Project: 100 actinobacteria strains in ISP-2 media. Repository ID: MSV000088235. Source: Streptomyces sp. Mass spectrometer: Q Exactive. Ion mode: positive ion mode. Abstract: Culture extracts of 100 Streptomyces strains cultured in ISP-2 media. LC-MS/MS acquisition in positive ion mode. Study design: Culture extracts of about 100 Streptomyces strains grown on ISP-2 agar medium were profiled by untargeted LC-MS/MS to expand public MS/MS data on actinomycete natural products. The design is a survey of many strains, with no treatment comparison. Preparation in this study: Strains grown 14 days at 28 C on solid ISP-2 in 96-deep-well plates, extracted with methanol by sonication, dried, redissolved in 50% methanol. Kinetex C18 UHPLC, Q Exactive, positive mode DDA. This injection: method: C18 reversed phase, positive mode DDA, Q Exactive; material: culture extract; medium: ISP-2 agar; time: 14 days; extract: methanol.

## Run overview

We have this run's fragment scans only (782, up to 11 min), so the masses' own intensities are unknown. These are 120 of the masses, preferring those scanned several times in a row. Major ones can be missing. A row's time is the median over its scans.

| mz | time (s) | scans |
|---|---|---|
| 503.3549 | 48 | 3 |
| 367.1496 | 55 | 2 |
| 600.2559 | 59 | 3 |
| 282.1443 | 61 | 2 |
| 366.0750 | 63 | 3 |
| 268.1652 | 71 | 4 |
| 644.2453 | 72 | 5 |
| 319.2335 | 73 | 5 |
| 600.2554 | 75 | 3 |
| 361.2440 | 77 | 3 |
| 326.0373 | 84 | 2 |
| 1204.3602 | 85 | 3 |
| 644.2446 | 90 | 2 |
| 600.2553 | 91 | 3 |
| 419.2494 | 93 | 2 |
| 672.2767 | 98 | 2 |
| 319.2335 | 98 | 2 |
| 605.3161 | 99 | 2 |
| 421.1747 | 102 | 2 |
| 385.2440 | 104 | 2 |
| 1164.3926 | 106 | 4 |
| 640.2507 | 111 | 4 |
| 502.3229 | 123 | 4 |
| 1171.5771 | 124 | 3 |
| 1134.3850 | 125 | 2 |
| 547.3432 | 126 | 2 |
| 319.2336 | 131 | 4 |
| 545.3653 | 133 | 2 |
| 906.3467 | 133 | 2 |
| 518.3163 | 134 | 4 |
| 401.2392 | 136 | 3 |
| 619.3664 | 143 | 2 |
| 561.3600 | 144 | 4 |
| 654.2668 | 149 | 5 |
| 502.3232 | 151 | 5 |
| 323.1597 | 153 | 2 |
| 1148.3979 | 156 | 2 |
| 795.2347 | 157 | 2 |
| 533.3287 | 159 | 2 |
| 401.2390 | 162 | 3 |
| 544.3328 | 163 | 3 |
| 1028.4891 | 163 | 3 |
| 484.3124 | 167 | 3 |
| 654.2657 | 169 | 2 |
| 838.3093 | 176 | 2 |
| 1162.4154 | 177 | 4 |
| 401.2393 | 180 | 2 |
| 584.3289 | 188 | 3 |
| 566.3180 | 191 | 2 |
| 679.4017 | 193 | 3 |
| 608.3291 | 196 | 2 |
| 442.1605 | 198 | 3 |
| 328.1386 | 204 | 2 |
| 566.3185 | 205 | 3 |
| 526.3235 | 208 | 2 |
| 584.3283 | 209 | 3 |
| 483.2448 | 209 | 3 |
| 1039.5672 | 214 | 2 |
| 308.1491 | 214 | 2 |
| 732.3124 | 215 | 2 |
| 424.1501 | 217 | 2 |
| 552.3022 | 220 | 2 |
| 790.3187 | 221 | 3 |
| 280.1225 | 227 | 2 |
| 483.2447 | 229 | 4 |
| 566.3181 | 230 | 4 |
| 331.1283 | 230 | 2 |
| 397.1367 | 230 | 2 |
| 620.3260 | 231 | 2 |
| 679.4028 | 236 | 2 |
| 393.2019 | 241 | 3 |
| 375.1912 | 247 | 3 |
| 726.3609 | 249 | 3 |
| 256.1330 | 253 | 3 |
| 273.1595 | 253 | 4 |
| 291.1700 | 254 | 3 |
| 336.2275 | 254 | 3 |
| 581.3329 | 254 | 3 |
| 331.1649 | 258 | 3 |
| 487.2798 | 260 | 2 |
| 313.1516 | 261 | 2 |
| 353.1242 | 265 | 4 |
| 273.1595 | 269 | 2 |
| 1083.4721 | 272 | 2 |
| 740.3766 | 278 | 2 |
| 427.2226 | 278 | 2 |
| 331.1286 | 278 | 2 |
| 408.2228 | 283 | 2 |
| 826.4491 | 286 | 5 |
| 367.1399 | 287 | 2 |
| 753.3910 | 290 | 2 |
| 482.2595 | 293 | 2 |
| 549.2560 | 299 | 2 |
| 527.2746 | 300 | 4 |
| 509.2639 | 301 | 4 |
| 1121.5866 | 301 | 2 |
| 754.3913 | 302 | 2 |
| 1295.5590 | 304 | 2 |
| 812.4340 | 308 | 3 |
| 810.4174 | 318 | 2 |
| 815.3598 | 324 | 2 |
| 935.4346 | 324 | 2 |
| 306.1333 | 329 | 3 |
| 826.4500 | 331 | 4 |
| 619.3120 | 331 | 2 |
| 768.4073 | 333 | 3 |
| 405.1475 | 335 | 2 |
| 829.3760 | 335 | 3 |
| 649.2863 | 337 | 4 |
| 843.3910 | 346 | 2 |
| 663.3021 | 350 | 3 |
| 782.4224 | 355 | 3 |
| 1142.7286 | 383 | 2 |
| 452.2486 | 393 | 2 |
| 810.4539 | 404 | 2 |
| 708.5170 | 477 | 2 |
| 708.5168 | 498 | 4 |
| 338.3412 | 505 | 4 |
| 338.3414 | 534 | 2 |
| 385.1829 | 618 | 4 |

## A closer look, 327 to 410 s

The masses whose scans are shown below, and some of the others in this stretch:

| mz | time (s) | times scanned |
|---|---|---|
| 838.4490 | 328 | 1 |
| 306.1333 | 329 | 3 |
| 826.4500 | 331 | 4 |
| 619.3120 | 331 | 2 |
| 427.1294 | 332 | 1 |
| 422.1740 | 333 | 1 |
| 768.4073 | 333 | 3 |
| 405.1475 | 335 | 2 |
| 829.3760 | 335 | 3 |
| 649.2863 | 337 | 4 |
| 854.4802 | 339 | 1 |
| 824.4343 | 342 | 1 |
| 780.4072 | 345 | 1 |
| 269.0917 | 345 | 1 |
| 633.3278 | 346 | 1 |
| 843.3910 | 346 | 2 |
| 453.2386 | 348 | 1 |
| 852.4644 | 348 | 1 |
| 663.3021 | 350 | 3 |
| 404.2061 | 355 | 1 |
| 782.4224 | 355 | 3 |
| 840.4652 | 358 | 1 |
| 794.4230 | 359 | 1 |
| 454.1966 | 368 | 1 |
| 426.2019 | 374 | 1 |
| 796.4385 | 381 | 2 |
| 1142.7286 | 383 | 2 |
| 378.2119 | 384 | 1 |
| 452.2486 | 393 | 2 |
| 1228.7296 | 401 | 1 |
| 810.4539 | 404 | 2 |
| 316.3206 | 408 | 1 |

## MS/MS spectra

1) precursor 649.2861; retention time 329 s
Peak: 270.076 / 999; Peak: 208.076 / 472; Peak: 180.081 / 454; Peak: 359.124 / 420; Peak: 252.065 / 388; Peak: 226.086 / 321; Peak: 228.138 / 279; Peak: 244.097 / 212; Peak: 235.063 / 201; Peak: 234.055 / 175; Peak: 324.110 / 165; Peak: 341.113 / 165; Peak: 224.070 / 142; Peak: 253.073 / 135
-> Tentative formulas, best first: C34H41N4O9+ 0.09. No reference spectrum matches.

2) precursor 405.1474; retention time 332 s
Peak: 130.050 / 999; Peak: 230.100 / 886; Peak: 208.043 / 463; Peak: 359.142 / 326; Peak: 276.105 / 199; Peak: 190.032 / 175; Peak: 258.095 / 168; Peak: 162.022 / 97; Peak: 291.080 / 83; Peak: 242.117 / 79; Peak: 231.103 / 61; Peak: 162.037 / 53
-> Ion C20H25N2O5S+, likely [M+H]+ of C20H24N2O5S; structure open. Confidence 0.97. Likely class: Carboxylic acids and derivatives.
Assigned peaks: 359.142 C19H23N2O3S+ loss of CH2O2; 291.080 C14H15N2O3S+; 276.105 C15H18NO2S+; 258.095 C15H16NOS+; 242.117 C15H16NO2+; 230.100 C14H16NS+; 208.043 C10H10NO2S+; 190.032 C10H8NOS+; 162.037 C9H8NS+; 162.022 C5H8NO3S+; 130.050 C5H8NO3+

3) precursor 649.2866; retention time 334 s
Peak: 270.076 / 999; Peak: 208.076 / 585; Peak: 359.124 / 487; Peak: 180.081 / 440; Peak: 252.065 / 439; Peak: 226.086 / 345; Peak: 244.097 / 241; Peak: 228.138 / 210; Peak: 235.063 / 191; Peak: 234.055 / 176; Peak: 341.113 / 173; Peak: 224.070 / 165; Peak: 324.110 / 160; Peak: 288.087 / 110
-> Tentative formulas, best first: C34H41N4O9+ 0.09. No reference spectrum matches.

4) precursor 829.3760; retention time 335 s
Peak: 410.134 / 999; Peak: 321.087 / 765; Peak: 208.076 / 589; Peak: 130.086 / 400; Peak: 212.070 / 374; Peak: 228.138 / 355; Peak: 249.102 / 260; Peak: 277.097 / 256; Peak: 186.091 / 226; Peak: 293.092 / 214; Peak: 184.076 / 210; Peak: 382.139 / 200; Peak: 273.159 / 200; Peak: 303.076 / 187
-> Small ions: 130.086 C6H12NO2+. Formula: undetermined. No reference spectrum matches.

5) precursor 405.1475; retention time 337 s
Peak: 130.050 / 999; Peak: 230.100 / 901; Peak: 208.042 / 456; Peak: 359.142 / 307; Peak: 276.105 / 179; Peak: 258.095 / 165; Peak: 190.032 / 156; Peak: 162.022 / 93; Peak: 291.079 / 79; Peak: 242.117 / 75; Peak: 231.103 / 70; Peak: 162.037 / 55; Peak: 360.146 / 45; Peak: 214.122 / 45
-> Ion C20H25N2O5S+, likely [M+H]+ of C20H24N2O5S; structure open. Confidence 0.97. Likely class: Carboxylic acids and derivatives.
Assigned peaks: 359.142 C19H23N2O3S+ loss of CH2O2; 291.079 C14H15N2O3S+; 276.105 C15H18NO2S+; 258.095 C15H16NOS+; 242.117 C15H16NO2+; 230.100 C14H16NS+; 214.122 C14H16NO+; 208.042 C10H10NO2S+; 190.032 C10H8NOS+; 162.037 C9H8NS+; 162.022 C5H8NO3S+; 130.050 C5H8NO3+

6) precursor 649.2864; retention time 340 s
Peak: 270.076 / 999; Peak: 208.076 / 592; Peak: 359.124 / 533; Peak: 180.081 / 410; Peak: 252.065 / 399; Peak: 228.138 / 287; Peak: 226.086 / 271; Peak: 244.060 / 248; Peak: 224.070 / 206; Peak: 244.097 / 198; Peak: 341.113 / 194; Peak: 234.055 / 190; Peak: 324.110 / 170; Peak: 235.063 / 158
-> Tentative formulas, best first: C34H41N4O9+ 0.13. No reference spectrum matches.

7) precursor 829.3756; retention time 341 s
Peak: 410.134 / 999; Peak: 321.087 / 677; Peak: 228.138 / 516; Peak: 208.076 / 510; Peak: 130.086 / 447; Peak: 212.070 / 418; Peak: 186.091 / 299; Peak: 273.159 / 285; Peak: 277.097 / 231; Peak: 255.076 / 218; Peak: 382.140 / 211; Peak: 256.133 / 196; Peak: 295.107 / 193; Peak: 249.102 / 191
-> Small ions: 130.086 C6H12NO2+. Formula: undetermined. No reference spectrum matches.

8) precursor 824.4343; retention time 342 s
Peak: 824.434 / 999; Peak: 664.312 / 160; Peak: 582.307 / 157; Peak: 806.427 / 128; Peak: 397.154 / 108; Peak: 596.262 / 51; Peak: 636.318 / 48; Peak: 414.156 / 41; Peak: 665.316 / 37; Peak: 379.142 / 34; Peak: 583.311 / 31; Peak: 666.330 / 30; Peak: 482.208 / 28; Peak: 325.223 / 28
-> Formula: undetermined. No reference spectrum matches.

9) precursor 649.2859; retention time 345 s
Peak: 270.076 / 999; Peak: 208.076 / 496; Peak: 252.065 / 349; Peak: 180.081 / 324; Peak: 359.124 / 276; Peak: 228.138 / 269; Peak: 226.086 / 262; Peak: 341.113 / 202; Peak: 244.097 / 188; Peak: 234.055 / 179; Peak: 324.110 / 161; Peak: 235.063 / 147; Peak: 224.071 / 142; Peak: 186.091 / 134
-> Formula only (level 4): C31H41FN4O10, [M+H]+.
Assigned peaks: 270.076 C15H12NO4+; 252.065 C15H10NO3+; 244.097 C14H14NO3+; 235.063 C10H8FN4O2+; 234.055 C15H8NO2+; 228.138 C15H18NO+; 226.086 C14H12NO2+; 208.076 C14H10NO+; 186.091 C12H12NO+; 180.081 C13H10N+

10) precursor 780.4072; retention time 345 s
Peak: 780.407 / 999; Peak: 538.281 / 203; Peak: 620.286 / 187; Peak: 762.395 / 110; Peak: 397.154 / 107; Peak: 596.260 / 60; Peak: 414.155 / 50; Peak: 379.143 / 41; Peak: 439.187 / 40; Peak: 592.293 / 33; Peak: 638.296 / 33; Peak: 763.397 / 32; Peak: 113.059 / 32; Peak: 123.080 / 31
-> Small ions: 123.080 C8H11O+, 113.059 C6H9O2+. Formula: undetermined. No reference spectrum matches.

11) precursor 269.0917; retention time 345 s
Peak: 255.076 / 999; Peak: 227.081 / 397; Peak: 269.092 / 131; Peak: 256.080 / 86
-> Ion C15H13N2O3+, likely [M+H]+ of C15H12N2O3; structure open. Confidence 0.98. Likely class: Harmala alkaloids.
Assigned peaks: 269.092 C15H13N2O3+ precursor; 255.076 C14H11N2O3+ loss of CH2; 227.081 C13H11N2O2+ loss of C2H2O
Possible structures for C15H12N2O3 [M+H]+ (probability): 0.25 COC(=O)c1cc2c([nH]c3ccccc32)c(C(C)=O)n1; 0.05 COC(=O)c1cc2c([nH]c3ccccc32)c(C=CO)n1 (in silico); 0.05 COC(=O)c1nc(C=O)c2[nH]c3ccccc3c2c1C; 0.65 none of these

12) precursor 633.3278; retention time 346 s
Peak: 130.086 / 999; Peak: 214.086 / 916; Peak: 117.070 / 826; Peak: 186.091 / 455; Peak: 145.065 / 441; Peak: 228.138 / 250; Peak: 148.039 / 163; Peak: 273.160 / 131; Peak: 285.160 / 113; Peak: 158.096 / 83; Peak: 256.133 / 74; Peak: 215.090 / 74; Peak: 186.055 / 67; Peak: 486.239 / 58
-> Ion formula probably C35H45N4O7+. Confidence 0.58.
Assigned peaks: 285.160 C17H21N2O2+; 273.160 C16H21N2O2+; 256.133 C16H18NO2+; 228.138 C15H18NO+; 214.086 C13H12NO2+; 186.091 C12H12NO+; 186.055 C11H8NO2+; 158.096 C11H12N+; 148.039 C8H6NO2+; 145.065 C10H9O+; 130.086 C6H12NO2+; 117.070 C9H9+
Possible structures for C35H44N4O7 [M+H]+ (probability): 0.20 Neocurromycin A, C=C1C(=O)N(C)C(C(C)OC)C(=O)N1C(=O)C=CC=CC=CC=CCNC(=O)C(C)(C)C(O)C(C)=CC=CC=CCc1cnco1; 0.80 none of these

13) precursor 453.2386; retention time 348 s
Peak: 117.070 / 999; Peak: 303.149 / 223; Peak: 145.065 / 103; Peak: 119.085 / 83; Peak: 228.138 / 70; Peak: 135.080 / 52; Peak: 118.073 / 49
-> Small ions: 135.080 C9H11O+, 119.085 C9H11+, 117.070 C9H9+. Tentative formulas, best first: C26H33N2O5+ 0.27. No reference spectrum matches.

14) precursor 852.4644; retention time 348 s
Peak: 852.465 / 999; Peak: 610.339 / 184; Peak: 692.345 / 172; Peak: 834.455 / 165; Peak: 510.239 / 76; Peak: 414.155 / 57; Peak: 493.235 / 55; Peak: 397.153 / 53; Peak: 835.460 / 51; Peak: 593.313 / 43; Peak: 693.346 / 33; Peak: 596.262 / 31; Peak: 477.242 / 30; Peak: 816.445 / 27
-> Neutral losses: H2O to 834.455. Formula: undetermined. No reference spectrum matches.

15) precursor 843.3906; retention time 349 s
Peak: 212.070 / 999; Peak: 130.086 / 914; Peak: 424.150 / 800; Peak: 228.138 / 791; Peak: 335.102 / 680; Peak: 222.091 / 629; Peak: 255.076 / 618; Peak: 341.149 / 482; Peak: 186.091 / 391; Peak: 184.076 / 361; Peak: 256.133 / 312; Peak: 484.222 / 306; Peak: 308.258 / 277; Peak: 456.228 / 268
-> Small ions: 130.086 C6H12NO2+. Formula: undetermined. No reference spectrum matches.

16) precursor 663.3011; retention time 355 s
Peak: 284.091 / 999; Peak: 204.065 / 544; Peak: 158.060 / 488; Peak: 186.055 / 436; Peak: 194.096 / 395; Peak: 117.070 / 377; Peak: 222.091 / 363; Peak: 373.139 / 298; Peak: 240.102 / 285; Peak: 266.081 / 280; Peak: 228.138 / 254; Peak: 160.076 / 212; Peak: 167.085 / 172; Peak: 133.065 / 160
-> Small ions: 117.070 C9H9+. Formula: undetermined. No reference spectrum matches.

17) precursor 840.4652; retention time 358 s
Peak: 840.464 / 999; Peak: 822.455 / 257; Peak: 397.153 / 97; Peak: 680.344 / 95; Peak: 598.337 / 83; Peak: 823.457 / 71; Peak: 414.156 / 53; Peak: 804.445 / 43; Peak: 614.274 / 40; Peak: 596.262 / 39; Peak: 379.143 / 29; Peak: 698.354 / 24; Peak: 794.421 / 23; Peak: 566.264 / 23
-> Neutral losses: H2O to 822.455, 2 H2O to 804.445. Formula: undetermined. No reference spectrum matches.

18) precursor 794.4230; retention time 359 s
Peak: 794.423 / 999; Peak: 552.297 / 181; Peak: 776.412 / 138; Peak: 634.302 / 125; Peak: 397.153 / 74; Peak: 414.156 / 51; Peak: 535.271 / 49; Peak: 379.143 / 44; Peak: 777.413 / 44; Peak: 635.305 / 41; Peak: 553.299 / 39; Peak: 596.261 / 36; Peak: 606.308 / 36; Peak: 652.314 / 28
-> Neutral losses: H2O to 776.412. Formula: undetermined. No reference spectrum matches.

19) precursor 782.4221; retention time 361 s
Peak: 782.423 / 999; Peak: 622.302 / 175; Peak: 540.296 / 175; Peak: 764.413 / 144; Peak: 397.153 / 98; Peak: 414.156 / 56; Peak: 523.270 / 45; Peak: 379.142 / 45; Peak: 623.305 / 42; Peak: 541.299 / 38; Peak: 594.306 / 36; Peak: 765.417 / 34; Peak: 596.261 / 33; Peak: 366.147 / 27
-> Neutral losses: H2O to 764.413. Formula: undetermined. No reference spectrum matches.

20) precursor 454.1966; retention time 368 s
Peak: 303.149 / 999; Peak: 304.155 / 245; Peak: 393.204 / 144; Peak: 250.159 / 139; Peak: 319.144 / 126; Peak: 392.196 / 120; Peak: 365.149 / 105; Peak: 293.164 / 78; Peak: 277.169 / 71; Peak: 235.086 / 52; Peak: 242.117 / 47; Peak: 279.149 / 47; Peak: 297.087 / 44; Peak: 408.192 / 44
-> Ion formula probably C24H28N3O6+. Confidence 0.63.
Assigned peaks: 408.192 C23H26N3O4+ loss of CH2O2; 393.204 C23H27N3O3+•; 392.196 C23H26N3O3+ loss of CH2O3; 365.149 C21H21N2O4+ loss of C3H7NO2; 319.144 C20H19N2O2+; 303.149 C20H19N2O+; 297.087 C16H13N2O4+; 293.164 C19H21N2O+; 279.149 C18H19N2O+; 277.169 C19H21N2+; 250.159 C18H20N+; 242.117 C15H16NO2+; 235.086 C15H11N2O+

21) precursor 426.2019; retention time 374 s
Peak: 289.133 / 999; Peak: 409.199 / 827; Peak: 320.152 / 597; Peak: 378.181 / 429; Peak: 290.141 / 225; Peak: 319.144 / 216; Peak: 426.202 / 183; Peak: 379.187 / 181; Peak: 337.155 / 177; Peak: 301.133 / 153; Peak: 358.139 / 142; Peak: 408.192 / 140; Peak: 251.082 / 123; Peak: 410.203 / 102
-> Ion C23H28N3O5+, likely [M+H]+ of C23H27N3O5; structure open. Confidence 0.81.
Assigned peaks: 426.202 C23H28N3O5+ precursor; 409.199 C23H27N3O4+•; 408.192 C23H26N3O4+ loss of H2O; 378.181 C22H24N3O3+ loss of CH4O2; 358.139 C18H20N3O5+ loss of C5H8; 337.155 C20H21N2O3+ loss of C3H7NO2; 320.152 C20H20N2O2+•; 319.144 C20H19N2O2+; 301.133 C20H17N2O+; 290.141 C19H18N2O+•; 289.133 C19H17N2O+; 251.082 C15H11N2O2+

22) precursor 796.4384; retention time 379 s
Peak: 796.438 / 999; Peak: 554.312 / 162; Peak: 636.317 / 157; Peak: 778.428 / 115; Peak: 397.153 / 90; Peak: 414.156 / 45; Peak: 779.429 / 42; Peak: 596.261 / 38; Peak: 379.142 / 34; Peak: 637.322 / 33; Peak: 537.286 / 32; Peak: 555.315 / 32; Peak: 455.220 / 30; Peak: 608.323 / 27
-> Neutral losses: H2O to 778.428. Formula: undetermined. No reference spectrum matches.

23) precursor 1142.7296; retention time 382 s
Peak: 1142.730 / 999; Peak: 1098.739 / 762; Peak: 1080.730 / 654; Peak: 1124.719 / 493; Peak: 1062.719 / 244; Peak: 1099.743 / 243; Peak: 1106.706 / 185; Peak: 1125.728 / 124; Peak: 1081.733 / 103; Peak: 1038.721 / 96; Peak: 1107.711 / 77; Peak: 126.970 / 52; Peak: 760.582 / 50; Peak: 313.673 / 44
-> Tentatively Niphimycin, CNC(=N)NCCCC=CCCCC(C)CC(C)C1OC(=O)C(C)C(O)C=CC(C)C(O)CC(O)C(C)C(O)CCC(C)C(O)CC2(O)OC(CC(OC(=O)CC(=O)O)CC(O)CC(O)C(C)C(O)C=CC=CC1C)CC(O)C2O or a related isomer (C59H103N3O18, [M+H]+). Confidence 0.52. Likely class: Macrolides and analogues.
Assigned peaks: 1142.730 C59H104N3O18+ precursor; 1125.728 C59H103N3O17+•; 1124.719 C59H102N3O17+ loss of H2O; 1106.706 C59H100N3O16+ loss of 2 H2O; 1098.739 C58H104N3O16+ loss of CO2; 1080.730 C58H102N3O15+ loss of CH2O3; 1062.719 C58H100N3O14+ loss of CH4O4; 1038.721 C56H100N3O14+; 760.582 C44H78N3O7+
Possible structures for C59H103N3O18 [M+H]+ (probability): 0.25 Niphimycin, CNC(=N)NCCCC=CCCCC(C)CC(C)C1OC(=O)C(C)C(O)C=CC(C)C(O)CC(O)C(C)C(O)CCC(C)C(O)CC2(O)OC(CC(OC(=O)CC(=O)O)CC(O)CC(O)C(C)C(O)C=CC=CC1C)CC(O)C2O; 0.21 Scopafungin, CC(CCCC=CCCCN(C)C(=N)N)CC(C)C1OC(=O)C(C)C(O)C=CC(C)C(O)C(C)C(O)C(C)C(O)CCCC(O)CC2(O)OC(CC(OC(=O)CC(=O)O)CC(O)CC(O)C(C)C(O)C=CC=CC1C)CC(O)C2O; 0.11 niphimycin C, CN=C(N)NCCCC=CCCCC(C)CC(C)C1OC(=O)C(C)C(O)C=CC(C)C(O)CC(O)C(C)C(O)CCC(C)C(O)CC2(O)OC(CC(O)CC(OC(=O)CC(=O)O)CC(O)C(C)C(O)C=CC=CC1C)CC(O)C2O; 0.43 none of these

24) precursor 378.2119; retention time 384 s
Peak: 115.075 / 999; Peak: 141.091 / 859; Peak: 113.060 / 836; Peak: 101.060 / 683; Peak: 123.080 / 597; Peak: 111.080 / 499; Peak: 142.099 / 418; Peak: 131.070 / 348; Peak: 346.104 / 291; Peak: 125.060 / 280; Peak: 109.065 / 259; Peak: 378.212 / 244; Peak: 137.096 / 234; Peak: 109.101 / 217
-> Ion formula probably C17H32NO8+. Confidence 0.58.
Assigned peaks: 378.212 C17H32NO8+ precursor; 141.091 C8H13O2+; 137.096 C9H13O+; 131.070 C6H11O3+; 125.060 C7H9O2+; 123.080 C8H11O+; 115.075 C6H11O2+; 113.060 C6H9O2+; 111.080 C7H11O+; 109.101 C8H13+; 109.065 C7H9O+; 101.060 C5H9O2+

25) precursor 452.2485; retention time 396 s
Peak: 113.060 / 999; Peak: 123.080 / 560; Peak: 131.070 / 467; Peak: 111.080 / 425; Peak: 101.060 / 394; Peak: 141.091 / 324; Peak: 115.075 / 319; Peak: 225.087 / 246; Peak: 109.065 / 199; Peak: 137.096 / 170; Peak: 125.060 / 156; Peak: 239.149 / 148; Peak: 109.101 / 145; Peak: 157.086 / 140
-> Ion formula probably C20H38NO10+. Confidence 0.55.
Assigned peaks: 239.149 C10H23O6+; 157.086 C8H13O3+; 141.091 C8H13O2+; 137.096 C9H13O+; 131.070 C6H11O3+; 125.060 C7H9O2+; 123.080 C8H11O+; 115.075 C6H11O2+; 113.060 C6H9O2+; 111.080 C7H11O+; 109.101 C8H13+; 109.065 C7H9O+; 101.060 C5H9O2+

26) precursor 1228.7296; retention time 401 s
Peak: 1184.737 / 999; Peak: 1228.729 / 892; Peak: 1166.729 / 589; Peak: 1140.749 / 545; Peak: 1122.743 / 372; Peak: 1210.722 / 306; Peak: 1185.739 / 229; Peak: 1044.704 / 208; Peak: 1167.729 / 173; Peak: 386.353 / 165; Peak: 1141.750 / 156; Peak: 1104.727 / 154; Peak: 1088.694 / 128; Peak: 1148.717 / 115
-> Ion C62H106N3O21+, likely [M+H]+ of C62H105N3O21; structure open. Confidence 0.87. Likely class: Carboxylic acids and derivatives.
Assigned peaks: 1228.729 C62H106N3O21+ precursor; 1210.722 C62H104N3O20+ loss of H2O; 1184.737 C61H106N3O19+ loss of CO2; 1166.729 C61H104N3O18+ loss of CH2O3; 1140.749 C60H106N3O17+ loss of C2O4; 1122.743 C60H104N3O16+; 1104.727 C60H102N3O15+; 386.353 C25H44N3+
Possible structures for C62H105N3O21 [M+H]+ (probability): 0.16 19-O-malonylniphimycin, CNC(=N)NCCCC=CCCCC(C)CC(C)C1OC(=O)C(C)C(O)C=CC(C)C(O)CC(O)C(C)C(O)CCC(C)C(O)CC2(O)OC(CC(OC(=O)CC(=O)O)CC(O)CC(O)C(C)C(O)C=CC=CC1C)CC(OC(=O)CC(=O)O)C2O; 0.09 Niphimycin D, CN=C(N)NCCCC=CCCCC(C)CC(C)C1OC(=O)C(C)C(O)C=CC(C)C(O)CC(O)C(C)C(O)CCC(C)C(O)CC2(O)OC(CC(O)CC(OC(=O)CC(=O)O)CC(O)C(C)C(O)C=CC=CC1C)CC(OC(=O)CC(=O)O)C2O; 0.04 Niphimycin E, CNC(=N)NCCCC=CCCCC(C)CC(C)C1OC(=O)C(C)C(O)C=CC(C)C(O)CC(O)C(C)C(O)CCC(C)C(OC(=O)CC(=O)O)CC2(O)OC(CC(OC(=O)CC(=O)O)CC(O)CC(O)C(C)C(O)C=CC=CC1C)CC(O)C2O; 0.03 CNC(=N)NCCCC=CCCCC(C)CC(C)C1OC(=O)C(C)C(O)C=CC(C)C(O)CC(O)C(C)C(O)CCC(C)C(O)CC2(O)OC(CC(OC(=O)CC(=O)O)CC(O)CC(O)C(C)C(O)C=CC=CC1C)CC(O)C2OC(=O)CC(=O)O; 0.68 none of these

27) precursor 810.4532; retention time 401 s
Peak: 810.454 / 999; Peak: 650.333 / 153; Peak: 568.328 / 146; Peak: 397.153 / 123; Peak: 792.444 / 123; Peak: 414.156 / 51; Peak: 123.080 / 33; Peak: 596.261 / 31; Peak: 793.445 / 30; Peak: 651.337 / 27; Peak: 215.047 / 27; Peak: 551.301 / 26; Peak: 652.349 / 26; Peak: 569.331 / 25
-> Neutral losses: H2O to 792.444. Small ions: 123.080 C8H11O+. Formula: undetermined. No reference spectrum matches.

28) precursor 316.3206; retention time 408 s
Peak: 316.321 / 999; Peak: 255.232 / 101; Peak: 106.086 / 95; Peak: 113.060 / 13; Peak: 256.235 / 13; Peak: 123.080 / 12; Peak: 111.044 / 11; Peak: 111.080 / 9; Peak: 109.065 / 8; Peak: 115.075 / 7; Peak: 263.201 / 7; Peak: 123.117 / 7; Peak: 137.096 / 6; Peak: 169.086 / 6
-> Small ions: 115.075 C6H11O2+, 113.060 C6H9O2+, 111.080 C7H11O+, 111.044 C6H7O2+, 109.065 C7H9O+, 106.086 C4H12NO2+. Tentative formulas, best first: C19H42NO2+ 0.27. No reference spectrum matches.

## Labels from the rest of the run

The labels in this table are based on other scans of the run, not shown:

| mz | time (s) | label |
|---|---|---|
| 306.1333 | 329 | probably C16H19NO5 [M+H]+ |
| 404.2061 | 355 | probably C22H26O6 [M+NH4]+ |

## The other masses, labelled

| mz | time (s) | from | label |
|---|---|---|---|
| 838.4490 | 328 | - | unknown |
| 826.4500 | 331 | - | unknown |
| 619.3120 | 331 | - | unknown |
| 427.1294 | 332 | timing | probably [M+Na]+ of the molecule that gives 405.1475 (C20H24N2O5S) |
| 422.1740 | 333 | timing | probably [M+NH4]+ of the molecule that gives 405.1475 (C20H24N2O5S) |
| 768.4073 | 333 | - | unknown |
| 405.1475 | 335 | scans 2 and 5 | probably C20H24N2O5S [M+H]+ |
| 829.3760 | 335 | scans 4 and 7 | unknown |
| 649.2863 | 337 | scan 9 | probably C31H41FN4O10 [M+H]+ |
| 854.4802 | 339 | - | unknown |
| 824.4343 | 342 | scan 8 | unknown |
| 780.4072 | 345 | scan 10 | unknown |
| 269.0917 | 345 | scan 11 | probably C15H12N2O3 [M+H]+ |
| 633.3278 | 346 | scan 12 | tentatively C35H45N4O7+ |
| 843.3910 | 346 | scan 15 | unknown |
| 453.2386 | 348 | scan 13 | unknown |
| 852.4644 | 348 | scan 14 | unknown |
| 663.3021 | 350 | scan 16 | unknown |
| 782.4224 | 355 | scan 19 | unknown |
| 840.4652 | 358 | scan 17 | unknown |
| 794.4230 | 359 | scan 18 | unknown |
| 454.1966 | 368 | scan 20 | tentatively C24H28N3O6+ |
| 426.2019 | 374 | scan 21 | probably C23H27N3O5 [M+H]+ |
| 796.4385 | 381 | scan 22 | unknown |
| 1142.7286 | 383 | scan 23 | tentatively Niphimycin or an isomer, C59H103N3O18 [M+H]+ |
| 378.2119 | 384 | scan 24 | tentatively C17H32NO8+ |
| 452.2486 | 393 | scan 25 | tentatively C20H38NO10+ |
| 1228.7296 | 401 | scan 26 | probably C62H105N3O21 [M+H]+ |
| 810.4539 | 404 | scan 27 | unknown |
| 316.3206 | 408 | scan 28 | unknown |

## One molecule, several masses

- At 335 s, 3 masses probably come from one molecule, C20H24N2O5S: 405.1475 [M+H]+, 427.1294 [M+Na]+ and 422.1740 [M+NH4]+.